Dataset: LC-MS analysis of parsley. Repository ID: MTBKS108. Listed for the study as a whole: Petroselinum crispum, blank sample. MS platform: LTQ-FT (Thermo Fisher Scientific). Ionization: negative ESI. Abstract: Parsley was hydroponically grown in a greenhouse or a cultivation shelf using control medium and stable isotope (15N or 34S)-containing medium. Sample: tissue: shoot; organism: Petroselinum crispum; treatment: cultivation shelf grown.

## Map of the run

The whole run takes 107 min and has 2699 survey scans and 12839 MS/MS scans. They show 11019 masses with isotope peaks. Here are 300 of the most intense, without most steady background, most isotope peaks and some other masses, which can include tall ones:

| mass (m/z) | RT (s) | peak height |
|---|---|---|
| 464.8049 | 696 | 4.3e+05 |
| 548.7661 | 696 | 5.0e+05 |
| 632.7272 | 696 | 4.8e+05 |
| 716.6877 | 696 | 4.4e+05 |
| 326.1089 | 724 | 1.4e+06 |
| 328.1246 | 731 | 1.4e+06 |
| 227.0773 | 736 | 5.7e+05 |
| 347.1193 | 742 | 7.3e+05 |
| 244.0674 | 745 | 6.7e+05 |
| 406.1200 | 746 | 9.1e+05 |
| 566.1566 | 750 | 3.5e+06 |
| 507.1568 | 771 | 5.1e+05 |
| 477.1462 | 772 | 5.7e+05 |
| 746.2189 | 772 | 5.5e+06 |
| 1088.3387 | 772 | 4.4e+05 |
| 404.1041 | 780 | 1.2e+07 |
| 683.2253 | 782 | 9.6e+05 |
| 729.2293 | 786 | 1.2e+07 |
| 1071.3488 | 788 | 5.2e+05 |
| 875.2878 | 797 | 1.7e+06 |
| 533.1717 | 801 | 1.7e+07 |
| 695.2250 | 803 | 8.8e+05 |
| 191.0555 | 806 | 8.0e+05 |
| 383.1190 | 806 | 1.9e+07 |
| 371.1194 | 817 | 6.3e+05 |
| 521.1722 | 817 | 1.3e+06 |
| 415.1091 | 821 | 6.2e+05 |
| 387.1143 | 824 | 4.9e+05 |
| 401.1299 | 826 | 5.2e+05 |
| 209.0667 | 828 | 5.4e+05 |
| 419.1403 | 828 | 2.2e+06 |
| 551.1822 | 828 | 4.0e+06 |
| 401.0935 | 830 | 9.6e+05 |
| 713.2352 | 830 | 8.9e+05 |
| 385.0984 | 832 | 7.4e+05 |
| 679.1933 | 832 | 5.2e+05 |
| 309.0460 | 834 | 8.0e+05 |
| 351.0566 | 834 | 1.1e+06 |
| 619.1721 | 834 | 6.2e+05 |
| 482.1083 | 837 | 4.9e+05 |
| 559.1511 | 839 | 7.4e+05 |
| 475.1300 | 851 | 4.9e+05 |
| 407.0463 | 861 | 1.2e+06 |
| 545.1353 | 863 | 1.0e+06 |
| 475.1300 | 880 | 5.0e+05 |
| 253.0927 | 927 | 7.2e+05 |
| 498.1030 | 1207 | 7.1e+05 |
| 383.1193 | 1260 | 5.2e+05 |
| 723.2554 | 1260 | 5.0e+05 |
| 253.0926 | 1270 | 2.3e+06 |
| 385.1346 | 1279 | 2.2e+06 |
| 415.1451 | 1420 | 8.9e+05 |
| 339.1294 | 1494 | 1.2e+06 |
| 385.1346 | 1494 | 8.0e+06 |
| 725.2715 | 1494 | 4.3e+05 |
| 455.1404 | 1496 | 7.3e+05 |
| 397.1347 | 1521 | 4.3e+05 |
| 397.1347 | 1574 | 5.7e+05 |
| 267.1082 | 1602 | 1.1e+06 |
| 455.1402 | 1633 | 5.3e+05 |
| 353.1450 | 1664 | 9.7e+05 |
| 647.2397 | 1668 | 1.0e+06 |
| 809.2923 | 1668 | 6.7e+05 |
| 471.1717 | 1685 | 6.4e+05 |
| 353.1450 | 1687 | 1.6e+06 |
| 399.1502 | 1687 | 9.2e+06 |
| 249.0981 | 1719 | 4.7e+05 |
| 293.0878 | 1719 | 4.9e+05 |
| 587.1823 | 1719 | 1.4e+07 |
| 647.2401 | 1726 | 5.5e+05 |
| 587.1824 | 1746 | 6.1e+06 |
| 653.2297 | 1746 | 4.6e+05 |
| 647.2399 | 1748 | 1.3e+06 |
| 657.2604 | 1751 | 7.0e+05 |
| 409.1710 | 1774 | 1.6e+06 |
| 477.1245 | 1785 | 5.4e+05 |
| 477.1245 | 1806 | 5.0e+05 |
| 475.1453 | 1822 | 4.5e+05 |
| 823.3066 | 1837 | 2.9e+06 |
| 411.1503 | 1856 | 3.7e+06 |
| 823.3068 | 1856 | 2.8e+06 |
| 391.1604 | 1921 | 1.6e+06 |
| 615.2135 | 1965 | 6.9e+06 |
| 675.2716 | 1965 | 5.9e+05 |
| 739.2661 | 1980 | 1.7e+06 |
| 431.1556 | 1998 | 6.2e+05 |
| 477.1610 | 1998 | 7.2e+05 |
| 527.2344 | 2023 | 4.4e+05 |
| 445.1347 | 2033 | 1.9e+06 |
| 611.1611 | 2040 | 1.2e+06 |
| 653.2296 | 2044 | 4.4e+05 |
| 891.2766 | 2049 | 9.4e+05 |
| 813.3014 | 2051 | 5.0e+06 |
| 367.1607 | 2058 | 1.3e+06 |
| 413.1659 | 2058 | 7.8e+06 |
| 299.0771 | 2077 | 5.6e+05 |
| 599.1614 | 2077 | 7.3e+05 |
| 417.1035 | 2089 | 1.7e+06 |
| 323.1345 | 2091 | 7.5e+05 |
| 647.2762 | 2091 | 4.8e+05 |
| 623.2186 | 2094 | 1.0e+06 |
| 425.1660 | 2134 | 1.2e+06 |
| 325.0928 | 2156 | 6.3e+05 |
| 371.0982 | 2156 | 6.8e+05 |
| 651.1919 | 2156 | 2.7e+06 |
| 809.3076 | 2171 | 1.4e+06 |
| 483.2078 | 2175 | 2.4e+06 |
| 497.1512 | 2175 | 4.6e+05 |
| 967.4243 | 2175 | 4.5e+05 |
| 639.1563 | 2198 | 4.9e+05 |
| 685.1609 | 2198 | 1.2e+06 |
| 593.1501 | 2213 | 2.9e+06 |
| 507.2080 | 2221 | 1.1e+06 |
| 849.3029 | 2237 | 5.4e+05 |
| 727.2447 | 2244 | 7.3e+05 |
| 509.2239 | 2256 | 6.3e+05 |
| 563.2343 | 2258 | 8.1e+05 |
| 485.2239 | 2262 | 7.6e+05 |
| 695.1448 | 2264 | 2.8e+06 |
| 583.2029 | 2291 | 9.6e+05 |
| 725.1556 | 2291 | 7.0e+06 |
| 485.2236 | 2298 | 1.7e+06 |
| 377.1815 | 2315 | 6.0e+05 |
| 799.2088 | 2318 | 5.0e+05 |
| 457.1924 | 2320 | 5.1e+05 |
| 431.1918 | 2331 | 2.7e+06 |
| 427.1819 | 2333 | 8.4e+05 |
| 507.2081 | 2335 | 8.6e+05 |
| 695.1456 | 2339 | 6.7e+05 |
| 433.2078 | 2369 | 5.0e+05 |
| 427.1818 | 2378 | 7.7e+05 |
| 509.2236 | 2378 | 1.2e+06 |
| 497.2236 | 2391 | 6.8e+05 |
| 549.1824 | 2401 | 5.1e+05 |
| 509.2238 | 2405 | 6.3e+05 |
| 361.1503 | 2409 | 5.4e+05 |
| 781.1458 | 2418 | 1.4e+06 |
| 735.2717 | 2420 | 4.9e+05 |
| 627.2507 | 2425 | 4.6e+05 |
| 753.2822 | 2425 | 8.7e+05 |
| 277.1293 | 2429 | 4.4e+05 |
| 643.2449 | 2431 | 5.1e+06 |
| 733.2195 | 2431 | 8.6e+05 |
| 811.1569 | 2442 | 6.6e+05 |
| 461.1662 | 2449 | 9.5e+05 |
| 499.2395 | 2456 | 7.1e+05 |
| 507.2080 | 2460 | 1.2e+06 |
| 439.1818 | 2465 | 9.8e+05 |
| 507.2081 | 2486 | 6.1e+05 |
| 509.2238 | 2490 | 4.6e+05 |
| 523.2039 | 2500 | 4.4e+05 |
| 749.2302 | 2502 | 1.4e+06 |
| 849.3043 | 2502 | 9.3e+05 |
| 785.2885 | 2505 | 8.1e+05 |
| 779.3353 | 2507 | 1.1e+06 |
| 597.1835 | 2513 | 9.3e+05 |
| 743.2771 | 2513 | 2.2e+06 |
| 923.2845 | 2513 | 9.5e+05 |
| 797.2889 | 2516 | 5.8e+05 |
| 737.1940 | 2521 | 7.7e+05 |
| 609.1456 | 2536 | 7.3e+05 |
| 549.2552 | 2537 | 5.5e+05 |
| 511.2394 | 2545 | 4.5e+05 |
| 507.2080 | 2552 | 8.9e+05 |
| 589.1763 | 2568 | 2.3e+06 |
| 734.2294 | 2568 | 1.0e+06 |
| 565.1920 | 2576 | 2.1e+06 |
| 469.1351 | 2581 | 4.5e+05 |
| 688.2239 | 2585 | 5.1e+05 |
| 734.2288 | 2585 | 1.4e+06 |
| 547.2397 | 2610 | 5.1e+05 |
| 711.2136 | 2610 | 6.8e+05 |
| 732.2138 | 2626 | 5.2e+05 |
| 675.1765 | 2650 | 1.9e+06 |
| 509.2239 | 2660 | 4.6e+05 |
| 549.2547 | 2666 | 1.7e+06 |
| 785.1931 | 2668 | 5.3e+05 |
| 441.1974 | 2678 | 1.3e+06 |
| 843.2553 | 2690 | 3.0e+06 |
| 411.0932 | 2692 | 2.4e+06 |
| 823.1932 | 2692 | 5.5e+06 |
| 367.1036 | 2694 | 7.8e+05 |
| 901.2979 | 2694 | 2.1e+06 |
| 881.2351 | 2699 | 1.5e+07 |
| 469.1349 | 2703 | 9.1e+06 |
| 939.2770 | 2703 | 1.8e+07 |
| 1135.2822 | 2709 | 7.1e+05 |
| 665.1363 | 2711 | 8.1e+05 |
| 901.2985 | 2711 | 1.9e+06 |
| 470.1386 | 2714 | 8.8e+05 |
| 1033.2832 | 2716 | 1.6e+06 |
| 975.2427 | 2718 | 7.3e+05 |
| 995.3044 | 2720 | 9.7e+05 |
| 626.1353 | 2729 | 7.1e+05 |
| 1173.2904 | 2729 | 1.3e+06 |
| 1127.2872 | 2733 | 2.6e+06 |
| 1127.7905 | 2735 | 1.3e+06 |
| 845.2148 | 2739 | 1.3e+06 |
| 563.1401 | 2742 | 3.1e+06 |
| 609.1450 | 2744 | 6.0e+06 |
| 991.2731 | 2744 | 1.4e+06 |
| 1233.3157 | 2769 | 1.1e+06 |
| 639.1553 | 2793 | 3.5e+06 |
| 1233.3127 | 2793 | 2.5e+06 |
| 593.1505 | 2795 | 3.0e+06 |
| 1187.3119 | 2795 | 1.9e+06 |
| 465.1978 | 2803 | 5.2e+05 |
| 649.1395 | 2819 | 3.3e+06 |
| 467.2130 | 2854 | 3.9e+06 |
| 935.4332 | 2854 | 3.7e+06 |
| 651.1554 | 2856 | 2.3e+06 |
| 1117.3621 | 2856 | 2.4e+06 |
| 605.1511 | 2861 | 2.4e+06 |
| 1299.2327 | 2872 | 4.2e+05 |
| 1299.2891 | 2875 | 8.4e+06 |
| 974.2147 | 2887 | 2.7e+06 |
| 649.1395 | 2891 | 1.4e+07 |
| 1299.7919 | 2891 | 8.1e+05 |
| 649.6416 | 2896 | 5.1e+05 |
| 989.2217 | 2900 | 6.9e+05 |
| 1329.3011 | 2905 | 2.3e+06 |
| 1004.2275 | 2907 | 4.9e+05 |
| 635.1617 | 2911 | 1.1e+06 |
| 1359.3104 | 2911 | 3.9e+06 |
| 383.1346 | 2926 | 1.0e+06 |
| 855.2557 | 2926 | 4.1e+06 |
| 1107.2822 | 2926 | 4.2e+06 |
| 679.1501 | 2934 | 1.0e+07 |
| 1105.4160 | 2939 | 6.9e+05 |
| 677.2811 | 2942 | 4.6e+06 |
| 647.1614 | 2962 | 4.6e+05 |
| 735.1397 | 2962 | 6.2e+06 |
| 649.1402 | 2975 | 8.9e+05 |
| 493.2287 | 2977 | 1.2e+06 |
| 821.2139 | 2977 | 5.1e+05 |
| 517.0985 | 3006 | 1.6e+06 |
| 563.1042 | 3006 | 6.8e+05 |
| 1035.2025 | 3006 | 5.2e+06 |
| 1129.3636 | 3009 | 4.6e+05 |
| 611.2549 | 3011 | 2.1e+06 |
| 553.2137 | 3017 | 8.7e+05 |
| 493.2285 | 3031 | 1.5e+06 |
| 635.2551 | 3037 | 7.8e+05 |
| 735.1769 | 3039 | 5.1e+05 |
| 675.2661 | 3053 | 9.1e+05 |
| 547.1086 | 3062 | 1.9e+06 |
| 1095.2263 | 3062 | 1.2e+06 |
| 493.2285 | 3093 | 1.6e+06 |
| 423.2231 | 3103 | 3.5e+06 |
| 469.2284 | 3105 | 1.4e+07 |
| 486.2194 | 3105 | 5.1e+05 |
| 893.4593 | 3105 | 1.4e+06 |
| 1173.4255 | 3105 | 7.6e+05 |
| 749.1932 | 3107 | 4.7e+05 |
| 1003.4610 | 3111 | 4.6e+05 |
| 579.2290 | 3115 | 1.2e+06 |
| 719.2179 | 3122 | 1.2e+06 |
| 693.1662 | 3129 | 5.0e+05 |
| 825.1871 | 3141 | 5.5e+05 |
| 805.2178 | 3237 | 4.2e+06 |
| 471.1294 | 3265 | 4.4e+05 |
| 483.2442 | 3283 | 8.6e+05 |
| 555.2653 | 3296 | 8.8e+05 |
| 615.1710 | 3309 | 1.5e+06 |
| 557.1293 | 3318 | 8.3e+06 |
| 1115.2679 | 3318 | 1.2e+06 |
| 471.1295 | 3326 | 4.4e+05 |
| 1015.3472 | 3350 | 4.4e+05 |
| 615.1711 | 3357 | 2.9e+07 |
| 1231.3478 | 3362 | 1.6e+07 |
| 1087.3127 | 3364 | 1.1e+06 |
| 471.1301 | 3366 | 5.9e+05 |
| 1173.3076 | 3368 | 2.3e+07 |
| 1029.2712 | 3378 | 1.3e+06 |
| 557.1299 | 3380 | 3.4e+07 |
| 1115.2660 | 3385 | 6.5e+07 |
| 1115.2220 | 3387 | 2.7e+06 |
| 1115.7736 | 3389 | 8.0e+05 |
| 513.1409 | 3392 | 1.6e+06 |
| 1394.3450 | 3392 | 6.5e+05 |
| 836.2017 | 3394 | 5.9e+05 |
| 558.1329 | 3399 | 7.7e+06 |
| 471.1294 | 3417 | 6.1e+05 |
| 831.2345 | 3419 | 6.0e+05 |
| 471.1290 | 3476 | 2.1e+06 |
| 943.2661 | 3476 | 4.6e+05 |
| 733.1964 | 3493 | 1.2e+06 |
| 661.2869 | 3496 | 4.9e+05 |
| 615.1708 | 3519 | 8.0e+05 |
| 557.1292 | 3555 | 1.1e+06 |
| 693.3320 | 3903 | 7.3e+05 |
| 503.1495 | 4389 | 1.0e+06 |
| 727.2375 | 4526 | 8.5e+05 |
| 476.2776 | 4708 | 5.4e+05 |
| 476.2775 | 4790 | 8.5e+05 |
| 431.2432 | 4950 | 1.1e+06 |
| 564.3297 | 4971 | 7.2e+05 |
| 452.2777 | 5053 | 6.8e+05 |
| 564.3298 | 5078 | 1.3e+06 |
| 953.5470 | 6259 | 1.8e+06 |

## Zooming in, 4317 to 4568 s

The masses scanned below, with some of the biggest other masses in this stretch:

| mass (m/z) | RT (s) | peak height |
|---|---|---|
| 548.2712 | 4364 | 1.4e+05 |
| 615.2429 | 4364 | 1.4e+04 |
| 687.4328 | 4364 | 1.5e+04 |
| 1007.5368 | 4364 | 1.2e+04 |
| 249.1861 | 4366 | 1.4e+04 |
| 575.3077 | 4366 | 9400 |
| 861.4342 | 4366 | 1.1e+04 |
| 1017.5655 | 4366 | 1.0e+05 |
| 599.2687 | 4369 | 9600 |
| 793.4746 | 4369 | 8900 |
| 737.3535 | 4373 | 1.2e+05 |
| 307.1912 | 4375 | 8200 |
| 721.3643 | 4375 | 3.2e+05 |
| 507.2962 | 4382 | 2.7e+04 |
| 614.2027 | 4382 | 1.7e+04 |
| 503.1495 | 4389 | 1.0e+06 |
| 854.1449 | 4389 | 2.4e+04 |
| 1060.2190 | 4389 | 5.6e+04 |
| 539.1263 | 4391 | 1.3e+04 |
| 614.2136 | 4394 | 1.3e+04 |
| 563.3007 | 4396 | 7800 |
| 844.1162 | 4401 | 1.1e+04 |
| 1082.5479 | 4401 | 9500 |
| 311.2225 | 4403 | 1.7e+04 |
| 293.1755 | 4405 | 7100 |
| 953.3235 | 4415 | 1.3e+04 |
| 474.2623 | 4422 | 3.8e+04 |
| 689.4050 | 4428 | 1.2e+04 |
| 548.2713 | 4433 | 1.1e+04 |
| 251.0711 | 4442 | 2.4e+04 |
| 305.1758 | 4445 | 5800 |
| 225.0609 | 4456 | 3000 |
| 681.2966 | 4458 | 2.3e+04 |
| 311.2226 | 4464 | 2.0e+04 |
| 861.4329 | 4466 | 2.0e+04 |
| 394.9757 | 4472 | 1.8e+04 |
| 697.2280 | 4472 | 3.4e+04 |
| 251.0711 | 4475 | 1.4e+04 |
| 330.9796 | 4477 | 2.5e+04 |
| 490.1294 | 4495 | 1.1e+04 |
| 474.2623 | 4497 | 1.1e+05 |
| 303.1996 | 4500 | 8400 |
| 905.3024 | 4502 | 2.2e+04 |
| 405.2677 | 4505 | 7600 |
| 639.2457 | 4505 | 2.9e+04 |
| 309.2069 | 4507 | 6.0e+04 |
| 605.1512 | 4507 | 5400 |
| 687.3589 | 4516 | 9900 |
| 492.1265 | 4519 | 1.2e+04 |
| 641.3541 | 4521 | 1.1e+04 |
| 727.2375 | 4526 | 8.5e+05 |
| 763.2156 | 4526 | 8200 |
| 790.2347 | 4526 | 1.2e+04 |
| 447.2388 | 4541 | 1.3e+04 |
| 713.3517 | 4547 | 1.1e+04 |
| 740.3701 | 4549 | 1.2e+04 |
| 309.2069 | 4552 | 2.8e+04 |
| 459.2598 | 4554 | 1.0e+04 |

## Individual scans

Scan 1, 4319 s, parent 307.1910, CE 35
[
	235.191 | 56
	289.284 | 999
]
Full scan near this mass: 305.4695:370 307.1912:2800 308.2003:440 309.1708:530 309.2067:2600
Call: Tentative composition C18H27O4-. Much of the strong signal is not assigned to this ion.

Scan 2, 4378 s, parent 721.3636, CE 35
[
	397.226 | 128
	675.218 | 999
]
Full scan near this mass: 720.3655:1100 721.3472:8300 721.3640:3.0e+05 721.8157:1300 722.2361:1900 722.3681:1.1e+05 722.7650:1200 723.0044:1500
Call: Tentative composition C34H57O16-. This scan alone may not settle the call. Much of the strong signal is not assigned to this ion.

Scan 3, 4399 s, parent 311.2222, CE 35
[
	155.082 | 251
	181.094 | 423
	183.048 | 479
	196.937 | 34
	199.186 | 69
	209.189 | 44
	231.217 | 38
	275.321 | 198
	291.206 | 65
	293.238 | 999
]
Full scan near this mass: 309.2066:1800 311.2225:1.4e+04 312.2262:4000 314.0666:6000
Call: Tentative composition C18H31O4-. Much of the strong signal is not assigned to this ion.

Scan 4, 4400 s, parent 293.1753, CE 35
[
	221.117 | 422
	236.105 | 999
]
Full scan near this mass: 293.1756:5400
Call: The ion is C17H25O4-.
Assigned peaks:
- m/z 236.105 C13H16O4-•

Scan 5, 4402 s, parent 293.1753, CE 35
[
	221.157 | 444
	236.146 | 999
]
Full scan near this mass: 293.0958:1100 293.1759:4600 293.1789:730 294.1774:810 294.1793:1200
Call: Tentative composition C17H25O4-. Much of the strong signal is not assigned to this ion.

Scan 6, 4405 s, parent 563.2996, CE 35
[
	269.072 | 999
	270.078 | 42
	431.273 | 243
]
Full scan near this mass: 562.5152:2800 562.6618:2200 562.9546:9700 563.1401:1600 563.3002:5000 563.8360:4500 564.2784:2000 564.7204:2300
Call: Formula candidates: C26H47N2O9S- 0.20. The spectrum may be mixed.

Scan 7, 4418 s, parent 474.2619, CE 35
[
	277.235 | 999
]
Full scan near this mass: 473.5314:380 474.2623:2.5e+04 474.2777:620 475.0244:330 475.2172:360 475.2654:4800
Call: The ion is C23H41NO7P-. This scan alone may not settle the call.

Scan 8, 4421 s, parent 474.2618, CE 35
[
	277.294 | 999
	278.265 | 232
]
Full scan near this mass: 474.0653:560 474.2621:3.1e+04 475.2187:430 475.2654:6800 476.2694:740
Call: The ion is C23H41NO7P-. This scan alone may not settle the call. Much of the strong signal is not assigned to this ion.

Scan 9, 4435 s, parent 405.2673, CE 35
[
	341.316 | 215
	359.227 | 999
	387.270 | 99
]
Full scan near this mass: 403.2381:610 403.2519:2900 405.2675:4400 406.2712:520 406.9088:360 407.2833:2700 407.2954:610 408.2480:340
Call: Neutral losses: C2H6O to 359.227. Formula candidates: C21H41O5S- 0.13.

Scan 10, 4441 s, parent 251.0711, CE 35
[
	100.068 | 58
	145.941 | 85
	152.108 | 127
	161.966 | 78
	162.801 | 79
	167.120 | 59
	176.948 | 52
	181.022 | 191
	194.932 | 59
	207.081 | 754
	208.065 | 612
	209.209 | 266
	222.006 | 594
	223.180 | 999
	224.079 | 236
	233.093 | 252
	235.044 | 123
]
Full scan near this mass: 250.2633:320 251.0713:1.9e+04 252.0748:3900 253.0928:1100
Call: Tentative composition C16H11O3-. This scan alone may not settle the call.

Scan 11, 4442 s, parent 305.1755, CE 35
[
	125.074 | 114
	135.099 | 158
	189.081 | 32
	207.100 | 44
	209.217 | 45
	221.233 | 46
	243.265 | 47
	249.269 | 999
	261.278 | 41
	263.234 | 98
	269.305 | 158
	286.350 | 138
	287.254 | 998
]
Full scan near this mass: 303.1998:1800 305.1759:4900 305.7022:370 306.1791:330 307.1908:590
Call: The ion is C18H25O4-. This scan alone may not settle the call. Much of the strong signal is not assigned to this ion.

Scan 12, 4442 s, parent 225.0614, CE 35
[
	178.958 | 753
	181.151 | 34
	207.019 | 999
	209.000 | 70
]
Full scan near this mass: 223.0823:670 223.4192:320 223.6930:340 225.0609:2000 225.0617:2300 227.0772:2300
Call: Tentative composition C7H13O8-. Much of the strong signal is not assigned to this ion.

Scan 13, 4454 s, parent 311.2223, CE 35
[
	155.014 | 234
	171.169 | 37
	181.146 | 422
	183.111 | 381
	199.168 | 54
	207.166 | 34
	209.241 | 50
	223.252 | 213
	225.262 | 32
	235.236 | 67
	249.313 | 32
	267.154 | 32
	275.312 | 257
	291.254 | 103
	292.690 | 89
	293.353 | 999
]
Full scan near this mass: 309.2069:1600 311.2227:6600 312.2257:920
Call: Tentative composition C18H31O4-. Much of the strong signal is not assigned to this ion.

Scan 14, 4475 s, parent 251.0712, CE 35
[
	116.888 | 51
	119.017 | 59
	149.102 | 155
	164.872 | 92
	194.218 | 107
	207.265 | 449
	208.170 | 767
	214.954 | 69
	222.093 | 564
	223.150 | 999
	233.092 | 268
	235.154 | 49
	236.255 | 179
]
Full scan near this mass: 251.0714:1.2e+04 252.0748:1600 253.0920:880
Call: The ion is C16H11O3-. This scan alone may not settle the call.

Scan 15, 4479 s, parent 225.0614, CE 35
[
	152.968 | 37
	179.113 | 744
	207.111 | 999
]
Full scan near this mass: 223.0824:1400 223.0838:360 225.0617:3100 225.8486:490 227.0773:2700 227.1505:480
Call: Tentative composition C7H13O8-. Much of the strong signal is not assigned to this ion.

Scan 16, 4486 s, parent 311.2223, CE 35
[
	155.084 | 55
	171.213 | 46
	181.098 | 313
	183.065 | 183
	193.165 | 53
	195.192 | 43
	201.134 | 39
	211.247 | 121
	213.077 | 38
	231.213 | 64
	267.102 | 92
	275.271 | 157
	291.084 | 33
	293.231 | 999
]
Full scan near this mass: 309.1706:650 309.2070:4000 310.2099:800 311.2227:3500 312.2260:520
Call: Tentative composition C18H31O4-. Much of the strong signal is not assigned to this ion.

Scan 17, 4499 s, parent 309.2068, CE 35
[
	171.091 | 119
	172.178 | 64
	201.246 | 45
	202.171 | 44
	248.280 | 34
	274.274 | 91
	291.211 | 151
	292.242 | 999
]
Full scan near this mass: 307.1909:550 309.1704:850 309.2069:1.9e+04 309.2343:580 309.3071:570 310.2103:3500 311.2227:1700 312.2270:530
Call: The ion is C18H29O4-. This scan alone may not settle the call. Much of the strong signal is not assigned to this ion.

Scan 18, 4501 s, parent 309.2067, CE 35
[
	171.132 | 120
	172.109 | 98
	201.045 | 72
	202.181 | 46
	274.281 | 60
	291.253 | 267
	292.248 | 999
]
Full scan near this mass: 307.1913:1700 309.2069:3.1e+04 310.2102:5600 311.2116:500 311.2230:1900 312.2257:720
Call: The ion is C18H29O4-. This scan alone may not settle the call. Much of the strong signal is not assigned to this ion.

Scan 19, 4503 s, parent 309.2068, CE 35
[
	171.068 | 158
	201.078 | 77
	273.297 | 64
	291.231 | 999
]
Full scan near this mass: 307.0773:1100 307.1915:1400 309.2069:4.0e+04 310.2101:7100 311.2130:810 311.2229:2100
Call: The ion is C18H29O4-. This scan alone may not settle the call. Much of the strong signal is not assigned to this ion.

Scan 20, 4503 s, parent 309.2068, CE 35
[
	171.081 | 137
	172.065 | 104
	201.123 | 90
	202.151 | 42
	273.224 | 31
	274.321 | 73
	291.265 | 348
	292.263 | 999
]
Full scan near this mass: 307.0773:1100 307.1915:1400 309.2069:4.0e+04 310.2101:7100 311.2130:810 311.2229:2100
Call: The ion is C18H29O4-. This scan alone may not settle the call. Much of the strong signal is not assigned to this ion.

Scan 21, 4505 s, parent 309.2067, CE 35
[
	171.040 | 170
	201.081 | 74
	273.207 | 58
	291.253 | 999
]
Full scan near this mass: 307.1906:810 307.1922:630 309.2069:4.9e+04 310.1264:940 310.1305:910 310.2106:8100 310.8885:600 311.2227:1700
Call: Tentative composition C18H29O4-. Much of the strong signal is not assigned to this ion.

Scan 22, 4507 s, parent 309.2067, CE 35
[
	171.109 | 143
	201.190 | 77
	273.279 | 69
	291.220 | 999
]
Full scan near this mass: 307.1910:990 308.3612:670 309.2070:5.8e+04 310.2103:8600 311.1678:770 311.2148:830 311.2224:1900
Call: The ion is C18H29O4-. This scan alone may not settle the call. Much of the strong signal is not assigned to this ion.

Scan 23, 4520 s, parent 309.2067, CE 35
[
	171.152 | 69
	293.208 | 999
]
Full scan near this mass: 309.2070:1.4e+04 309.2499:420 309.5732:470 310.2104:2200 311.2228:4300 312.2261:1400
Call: Tentative composition C18H29O4-. Much of the strong signal is not assigned to this ion.

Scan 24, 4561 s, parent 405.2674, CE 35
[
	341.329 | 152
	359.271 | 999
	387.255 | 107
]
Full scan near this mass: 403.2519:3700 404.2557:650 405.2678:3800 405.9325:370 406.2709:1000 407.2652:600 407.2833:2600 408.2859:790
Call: Formula candidates: C23H38N2O2P- 0.09.

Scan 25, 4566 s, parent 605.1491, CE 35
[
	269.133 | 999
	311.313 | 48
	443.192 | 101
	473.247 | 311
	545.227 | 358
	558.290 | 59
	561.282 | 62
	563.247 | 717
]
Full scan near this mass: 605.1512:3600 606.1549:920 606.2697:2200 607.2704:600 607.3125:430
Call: The ion is C28H29O15-. This scan alone may not settle the call. Much of the strong signal is not assigned to this ion.

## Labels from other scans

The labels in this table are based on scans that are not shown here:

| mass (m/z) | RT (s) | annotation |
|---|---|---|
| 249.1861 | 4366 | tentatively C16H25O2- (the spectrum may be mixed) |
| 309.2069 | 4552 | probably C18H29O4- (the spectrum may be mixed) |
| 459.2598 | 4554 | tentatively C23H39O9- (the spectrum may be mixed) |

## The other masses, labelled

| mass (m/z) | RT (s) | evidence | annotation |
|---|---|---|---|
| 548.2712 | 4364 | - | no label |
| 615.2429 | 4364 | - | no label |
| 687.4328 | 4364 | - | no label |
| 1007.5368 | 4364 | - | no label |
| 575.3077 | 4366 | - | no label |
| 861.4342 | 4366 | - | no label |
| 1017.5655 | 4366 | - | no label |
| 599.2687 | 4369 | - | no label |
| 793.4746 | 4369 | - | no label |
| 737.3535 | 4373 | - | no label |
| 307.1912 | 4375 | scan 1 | tentatively C18H27O4- (the spectrum may be mixed) |
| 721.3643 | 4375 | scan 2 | tentatively C34H57O16- (the spectrum may be mixed) |
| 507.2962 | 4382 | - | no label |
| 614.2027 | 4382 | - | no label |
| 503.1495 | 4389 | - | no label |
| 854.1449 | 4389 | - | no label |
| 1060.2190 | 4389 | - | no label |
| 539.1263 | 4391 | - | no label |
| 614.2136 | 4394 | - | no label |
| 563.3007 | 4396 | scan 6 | no label |
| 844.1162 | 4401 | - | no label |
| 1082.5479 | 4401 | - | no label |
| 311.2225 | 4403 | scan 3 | tentatively C18H31O4- (the spectrum may be mixed) |
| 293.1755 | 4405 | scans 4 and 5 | C17H25O4- |
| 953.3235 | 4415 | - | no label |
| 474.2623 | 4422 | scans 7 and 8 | probably C23H41NO7P- |
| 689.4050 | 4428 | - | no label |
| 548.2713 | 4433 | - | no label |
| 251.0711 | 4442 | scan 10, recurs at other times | tentatively C16H11O3- (perhaps background, or a peak's tail) |
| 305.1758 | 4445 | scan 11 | probably C18H25O4- (the spectrum may be mixed) |
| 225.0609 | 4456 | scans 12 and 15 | tentatively C7H13O8- (the spectrum may be mixed) |
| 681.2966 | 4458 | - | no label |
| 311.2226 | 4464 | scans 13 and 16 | tentatively C18H31O4- (the spectrum may be mixed) |
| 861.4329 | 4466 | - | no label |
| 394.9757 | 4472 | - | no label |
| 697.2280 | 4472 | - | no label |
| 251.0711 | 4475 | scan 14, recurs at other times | probably C16H11O3- (perhaps background, or a peak's tail) |
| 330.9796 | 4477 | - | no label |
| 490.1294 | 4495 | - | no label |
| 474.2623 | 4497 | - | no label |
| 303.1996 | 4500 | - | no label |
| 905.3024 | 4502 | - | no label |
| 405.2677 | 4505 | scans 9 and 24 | no label |
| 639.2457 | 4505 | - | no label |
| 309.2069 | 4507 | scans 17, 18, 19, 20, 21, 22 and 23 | probably C18H29O4- (the spectrum may be mixed) |
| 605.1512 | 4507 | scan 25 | probably C28H29O15- (the spectrum may be mixed) |
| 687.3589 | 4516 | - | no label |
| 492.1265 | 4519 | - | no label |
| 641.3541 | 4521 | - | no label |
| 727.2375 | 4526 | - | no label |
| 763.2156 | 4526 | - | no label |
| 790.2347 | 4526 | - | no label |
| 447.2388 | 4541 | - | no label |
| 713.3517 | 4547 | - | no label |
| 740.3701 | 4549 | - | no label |